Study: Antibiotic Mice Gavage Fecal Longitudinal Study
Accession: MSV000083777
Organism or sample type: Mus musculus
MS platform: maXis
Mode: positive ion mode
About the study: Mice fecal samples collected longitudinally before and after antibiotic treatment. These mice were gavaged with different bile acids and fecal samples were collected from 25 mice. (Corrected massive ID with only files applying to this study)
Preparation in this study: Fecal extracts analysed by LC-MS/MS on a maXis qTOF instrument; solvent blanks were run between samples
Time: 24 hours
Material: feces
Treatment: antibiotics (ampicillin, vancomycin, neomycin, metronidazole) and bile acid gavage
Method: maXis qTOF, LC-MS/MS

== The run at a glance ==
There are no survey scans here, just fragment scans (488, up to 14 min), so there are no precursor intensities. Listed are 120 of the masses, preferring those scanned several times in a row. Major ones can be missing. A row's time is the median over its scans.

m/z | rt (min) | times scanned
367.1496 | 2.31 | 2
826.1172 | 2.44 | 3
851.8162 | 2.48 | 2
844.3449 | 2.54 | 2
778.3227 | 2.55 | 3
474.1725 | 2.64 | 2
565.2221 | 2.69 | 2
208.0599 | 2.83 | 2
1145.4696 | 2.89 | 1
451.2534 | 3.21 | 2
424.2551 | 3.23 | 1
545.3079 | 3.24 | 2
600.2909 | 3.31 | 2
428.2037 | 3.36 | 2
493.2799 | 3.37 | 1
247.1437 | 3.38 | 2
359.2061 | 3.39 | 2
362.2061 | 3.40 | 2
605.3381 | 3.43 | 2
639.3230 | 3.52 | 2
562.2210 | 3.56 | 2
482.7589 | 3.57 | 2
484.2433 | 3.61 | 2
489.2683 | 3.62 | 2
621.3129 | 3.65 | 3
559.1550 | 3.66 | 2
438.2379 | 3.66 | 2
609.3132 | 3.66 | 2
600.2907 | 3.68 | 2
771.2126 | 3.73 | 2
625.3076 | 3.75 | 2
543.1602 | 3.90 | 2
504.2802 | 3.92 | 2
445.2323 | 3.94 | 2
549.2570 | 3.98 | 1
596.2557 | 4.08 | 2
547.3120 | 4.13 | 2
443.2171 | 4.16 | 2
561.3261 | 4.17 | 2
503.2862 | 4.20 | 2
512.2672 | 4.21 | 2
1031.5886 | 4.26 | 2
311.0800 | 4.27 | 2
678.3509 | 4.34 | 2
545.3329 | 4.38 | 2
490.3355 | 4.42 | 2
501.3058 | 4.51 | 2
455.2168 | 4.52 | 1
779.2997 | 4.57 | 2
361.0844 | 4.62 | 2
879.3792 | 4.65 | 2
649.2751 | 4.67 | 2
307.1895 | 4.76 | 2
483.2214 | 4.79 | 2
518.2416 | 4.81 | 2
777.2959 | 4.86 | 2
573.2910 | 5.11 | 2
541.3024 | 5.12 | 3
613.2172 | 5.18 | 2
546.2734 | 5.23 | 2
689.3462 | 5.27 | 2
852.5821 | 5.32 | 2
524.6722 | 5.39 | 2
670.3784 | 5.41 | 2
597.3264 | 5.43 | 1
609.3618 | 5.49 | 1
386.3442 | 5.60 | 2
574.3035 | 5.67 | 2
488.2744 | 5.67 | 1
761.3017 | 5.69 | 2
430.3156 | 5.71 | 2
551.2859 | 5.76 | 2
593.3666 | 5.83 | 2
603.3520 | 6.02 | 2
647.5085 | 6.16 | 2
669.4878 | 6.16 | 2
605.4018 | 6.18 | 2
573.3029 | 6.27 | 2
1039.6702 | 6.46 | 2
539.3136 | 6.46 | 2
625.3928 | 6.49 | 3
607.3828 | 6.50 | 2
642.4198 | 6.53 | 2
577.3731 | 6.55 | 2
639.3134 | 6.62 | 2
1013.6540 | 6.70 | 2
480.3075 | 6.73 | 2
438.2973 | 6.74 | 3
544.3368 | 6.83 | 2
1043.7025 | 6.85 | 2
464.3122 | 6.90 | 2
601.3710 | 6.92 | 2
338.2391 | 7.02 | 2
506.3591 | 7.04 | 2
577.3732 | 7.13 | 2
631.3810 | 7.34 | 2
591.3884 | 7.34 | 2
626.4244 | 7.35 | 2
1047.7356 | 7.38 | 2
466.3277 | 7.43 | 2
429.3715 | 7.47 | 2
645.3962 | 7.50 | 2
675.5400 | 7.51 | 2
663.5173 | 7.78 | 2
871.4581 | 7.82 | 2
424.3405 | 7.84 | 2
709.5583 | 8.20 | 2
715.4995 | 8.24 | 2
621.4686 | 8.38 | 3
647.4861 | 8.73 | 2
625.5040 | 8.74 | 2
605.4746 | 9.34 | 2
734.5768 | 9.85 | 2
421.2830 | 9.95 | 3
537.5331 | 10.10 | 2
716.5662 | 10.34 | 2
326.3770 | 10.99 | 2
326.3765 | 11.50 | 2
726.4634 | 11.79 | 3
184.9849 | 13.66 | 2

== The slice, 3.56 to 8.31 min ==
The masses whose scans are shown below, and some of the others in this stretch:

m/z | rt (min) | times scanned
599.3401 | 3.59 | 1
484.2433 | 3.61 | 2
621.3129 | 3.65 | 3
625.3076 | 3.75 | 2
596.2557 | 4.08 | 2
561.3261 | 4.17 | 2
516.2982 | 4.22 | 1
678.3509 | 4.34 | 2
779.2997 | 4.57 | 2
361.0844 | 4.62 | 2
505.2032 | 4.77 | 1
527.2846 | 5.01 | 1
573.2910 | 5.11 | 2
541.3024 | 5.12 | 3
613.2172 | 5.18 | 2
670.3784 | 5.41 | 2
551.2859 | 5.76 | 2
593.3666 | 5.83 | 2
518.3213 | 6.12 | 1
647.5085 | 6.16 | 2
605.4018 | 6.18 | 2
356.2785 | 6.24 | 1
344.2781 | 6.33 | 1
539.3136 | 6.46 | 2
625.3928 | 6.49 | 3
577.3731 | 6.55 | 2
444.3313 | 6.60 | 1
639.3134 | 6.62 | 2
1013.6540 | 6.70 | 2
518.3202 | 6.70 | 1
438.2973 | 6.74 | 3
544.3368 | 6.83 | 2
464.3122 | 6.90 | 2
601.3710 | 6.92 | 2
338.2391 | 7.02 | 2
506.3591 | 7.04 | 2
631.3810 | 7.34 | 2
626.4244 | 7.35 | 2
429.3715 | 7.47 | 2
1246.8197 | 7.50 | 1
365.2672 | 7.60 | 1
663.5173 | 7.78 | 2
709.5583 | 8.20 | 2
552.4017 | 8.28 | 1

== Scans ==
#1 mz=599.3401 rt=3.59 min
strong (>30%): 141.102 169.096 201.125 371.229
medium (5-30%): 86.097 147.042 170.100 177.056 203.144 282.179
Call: C27H47N6O9+; most likely C27H46N6O9 as [M+H]+. No structure assigned. This scan alone may not settle the call.
Annotated peaks:
  m/z 203.144 C14H19O+
  m/z 201.125 C12H15N3+•
  m/z 169.096 C8H13N2O2+
  m/z 147.042 C7H5N3O+•
  m/z 141.102 C7H13N2O+
  m/z 86.097 C5H12N+

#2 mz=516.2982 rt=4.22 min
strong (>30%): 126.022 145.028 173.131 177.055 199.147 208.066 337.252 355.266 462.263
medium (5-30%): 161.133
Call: Level 3: C26H45NO7S | [M+H]+ | taurohyocholic acid or isomer | CC(CCC(=O)NCCS(=O)(=O)O)C1CCC2C3C(O)C(O)C4CC(O)CCC4(C)C3CCC12C. (Lipids and lipid-like molecules / Steroids and steroid derivatives).
Annotated peaks:
  m/z 355.266 C21H39O2S+ (C5H7NO5 lost)
  m/z 337.252 C24H33O+
  m/z 173.131 C13H17+
  m/z 161.133 C12H17+
  m/z 126.022 C2H8NO3S+

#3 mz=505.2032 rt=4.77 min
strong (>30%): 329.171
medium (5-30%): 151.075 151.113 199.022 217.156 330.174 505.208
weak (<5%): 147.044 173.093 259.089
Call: The ion is C24H34NaO10+.
Annotated peaks:
  m/z 505.208 C24H34NaO10+ precursor
  m/z 329.171 C18H26NaO4+ (C6H8O6 lost)
  m/z 217.156 C13H22NaO+
  m/z 199.022 C6H8NaO6+
  m/z 173.093 C10H14NaO+
  m/z 151.075 C9H11O2+
  m/z 147.044 C9H7O2+

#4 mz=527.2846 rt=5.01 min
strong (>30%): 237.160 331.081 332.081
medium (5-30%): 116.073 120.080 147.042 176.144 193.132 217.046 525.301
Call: [M+H]+ of C28H38N4O6; a weak lead is chlamydocin, CC1(C)NC(=O)C(CCCCCC(=O)C2CO2)NC(=O)C2CCCN2C(=O)C(Cc2ccccc2)NC1=O or something close to it. This scan alone may not settle the call.
Annotated peaks:
  m/z 331.081 C15H13N3O6+•
  m/z 237.160 C13H21N2O2+
  m/z 217.046 C7H9N2O6+
  m/z 193.132 C11H17N2O+
  m/z 176.144 C12H18N+
  m/z 147.042 C7H5N3O+•
  m/z 120.080 C8H10N+

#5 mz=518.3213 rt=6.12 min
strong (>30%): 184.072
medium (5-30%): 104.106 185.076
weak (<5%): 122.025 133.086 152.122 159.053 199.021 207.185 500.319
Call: Lipid: LPC 18:3 (C26H48NO7P, [M+H]+). The chain is known only by its carbons and double bonds.
Annotated peaks:
  m/z 104.106 C5H14NO+

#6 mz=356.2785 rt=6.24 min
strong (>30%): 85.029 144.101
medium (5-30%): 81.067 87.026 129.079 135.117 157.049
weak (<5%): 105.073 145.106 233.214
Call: Fragments are those of a acylcarnitine. Mass fits CAR 13:1, C20H37NO4, as [M+H]+.
Annotated peaks:
  m/z 157.049 C7H9O4+ (C13H29N lost)
  m/z 135.117 C10H15+
  m/z 85.029 C4H5O2+

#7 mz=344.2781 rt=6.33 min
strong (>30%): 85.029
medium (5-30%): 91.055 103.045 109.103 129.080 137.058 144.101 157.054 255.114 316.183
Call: The ion is C19H38NO4+. Likely class: Fatty Acyls.
Annotated peaks:
  m/z 144.101 C7H14NO2+
  m/z 91.055 C7H7+
  m/z 85.029 C4H5O2+

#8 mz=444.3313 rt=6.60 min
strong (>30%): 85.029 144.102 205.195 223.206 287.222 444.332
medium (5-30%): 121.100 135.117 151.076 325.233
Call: Level 3: CAR 17:1;O2 | C24H45NO6 | [M+H]+. Only the carbons, unsaturation and extra oxygens of the chain are known.
Annotated peaks:
  m/z 444.332 C24H46NO6+ precursor
  m/z 287.222 C16H31O4+ (C8H15NO2 lost)
  m/z 223.206 C15H27O+
  m/z 205.195 C15H25+
  m/z 151.076 C9H11O2+
  m/z 144.102 C7H14NO2+
  m/z 135.117 C10H15+
  m/z 85.029 C4H5O2+

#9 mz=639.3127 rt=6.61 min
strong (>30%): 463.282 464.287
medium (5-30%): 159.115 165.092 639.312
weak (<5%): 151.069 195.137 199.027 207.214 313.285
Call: C34H48NaO10+; most likely C34H48O10 as [M+Na]+. No structure assigned.
Annotated peaks:
  m/z 639.312 C34H48NaO10+ precursor
  m/z 463.282 C28H40NaO4+ (C6H8O6 lost)

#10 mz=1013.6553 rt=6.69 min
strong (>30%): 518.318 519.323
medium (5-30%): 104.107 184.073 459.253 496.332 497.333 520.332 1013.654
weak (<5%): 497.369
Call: The ion is C48H100N2NaO14P2+. Likely class: Glycerophospholipids.
Annotated peaks:
  m/z 1013.654 C48H100N2NaO14P2+ precursor
  m/z 104.107 C5H14NO+

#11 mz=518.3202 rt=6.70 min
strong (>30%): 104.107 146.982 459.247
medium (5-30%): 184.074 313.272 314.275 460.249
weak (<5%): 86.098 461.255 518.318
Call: C24H50NO7P, [M+Na]+: LPC 16:0 or an isomer (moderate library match).
Annotated peaks:
  m/z 518.318 C24H50NNaO7P+ precursor
  m/z 459.247 C21H41NaO7P+ (C3H9N lost)
  m/z 146.982 C2H5NaO4P+
  m/z 104.107 C5H14NO+

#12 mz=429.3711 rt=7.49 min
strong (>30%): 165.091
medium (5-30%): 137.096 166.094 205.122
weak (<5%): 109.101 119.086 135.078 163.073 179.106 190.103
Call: The ion is C29H49O2+. Likely class: Prenol lipids.
Annotated peaks:
  m/z 205.122 C13H17O2+
  m/z 165.091 C10H13O2+
  m/z 137.096 C9H13O+

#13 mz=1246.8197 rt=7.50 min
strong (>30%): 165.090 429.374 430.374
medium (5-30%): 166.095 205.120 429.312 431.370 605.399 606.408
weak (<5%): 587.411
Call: Best ion formula, uncertain: C70H117O18+. The selected precursor is its M+1 isotope peak.

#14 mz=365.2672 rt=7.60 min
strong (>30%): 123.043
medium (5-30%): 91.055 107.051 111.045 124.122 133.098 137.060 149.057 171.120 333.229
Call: Best ion formula, uncertain: C22H37O4+.

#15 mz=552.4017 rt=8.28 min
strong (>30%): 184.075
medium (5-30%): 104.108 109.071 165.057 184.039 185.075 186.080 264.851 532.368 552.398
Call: C28H59NO7P+; most likely C28H58NO7P as [M+H]+. No structure assigned. Likely class: Glycerophospholipids.
Annotated peaks:
  m/z 552.398 C28H59NO7P+ precursor
  m/z 184.075 C12H10NO+

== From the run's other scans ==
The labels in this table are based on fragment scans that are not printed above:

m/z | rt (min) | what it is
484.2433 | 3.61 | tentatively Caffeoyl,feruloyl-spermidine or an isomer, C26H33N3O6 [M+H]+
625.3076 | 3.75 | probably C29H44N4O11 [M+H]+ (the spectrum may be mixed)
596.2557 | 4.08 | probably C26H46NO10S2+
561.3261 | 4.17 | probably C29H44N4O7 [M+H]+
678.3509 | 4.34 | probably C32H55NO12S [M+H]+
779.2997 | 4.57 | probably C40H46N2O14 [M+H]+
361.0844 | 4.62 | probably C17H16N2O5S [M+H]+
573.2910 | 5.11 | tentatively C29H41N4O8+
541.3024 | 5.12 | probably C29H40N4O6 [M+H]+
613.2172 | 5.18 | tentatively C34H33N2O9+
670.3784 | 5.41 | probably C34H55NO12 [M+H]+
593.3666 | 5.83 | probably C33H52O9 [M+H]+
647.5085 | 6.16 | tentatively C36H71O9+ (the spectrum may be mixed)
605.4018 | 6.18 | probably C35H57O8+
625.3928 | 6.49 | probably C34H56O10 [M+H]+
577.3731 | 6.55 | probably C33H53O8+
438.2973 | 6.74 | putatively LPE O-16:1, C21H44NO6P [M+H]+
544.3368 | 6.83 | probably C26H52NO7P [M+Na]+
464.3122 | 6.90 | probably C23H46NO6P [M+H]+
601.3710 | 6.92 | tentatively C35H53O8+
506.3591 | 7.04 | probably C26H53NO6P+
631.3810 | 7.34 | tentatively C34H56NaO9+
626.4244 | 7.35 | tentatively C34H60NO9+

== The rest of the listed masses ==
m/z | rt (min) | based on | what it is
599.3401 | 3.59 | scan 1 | probably C27H46N6O9 [M+H]+
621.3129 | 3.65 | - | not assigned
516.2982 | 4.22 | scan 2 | tentatively taurohyocholic acid or an isomer, C26H45NO7S [M+H]+
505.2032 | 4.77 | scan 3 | C24H34NaO10+
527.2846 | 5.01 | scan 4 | tentatively chlamydocin or an isomer, C28H38N4O6 [M+H]+
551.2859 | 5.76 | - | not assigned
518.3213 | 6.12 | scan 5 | LPC 18:3, C26H48NO7P [M+H]+
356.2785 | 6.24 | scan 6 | CAR 13:1, C20H37NO4 [M+H]+
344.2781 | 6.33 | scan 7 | C19H38NO4+
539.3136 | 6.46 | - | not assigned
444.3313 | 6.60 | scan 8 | CAR 17:1;O2, C24H45NO6 [M+H]+
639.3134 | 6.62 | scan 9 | probably C34H48O10 [M+Na]+
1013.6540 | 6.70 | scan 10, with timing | probably [2M+Na]+ of the molecule that gives 518.3202 (tentatively LPC 16:0 or an isomer)
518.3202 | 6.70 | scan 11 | tentatively LPC 16:0 or an isomer, C24H50NO7P [M+Na]+
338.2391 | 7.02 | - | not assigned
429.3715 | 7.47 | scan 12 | C29H49O2+
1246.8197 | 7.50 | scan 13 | perhaps an isotope peak of C70H117O18+
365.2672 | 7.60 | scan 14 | tentatively C22H37O4+
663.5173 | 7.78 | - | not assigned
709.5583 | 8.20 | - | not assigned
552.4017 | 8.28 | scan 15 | probably C28H58NO7P [M+H]+

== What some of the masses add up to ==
- At 6.70 min, 2 masses probably come from one molecule, tentatively LPC 16:0 or an isomer (C24H50NO7P): 518.3202 [M+Na]+ and 1013.6540 [2M+Na]+.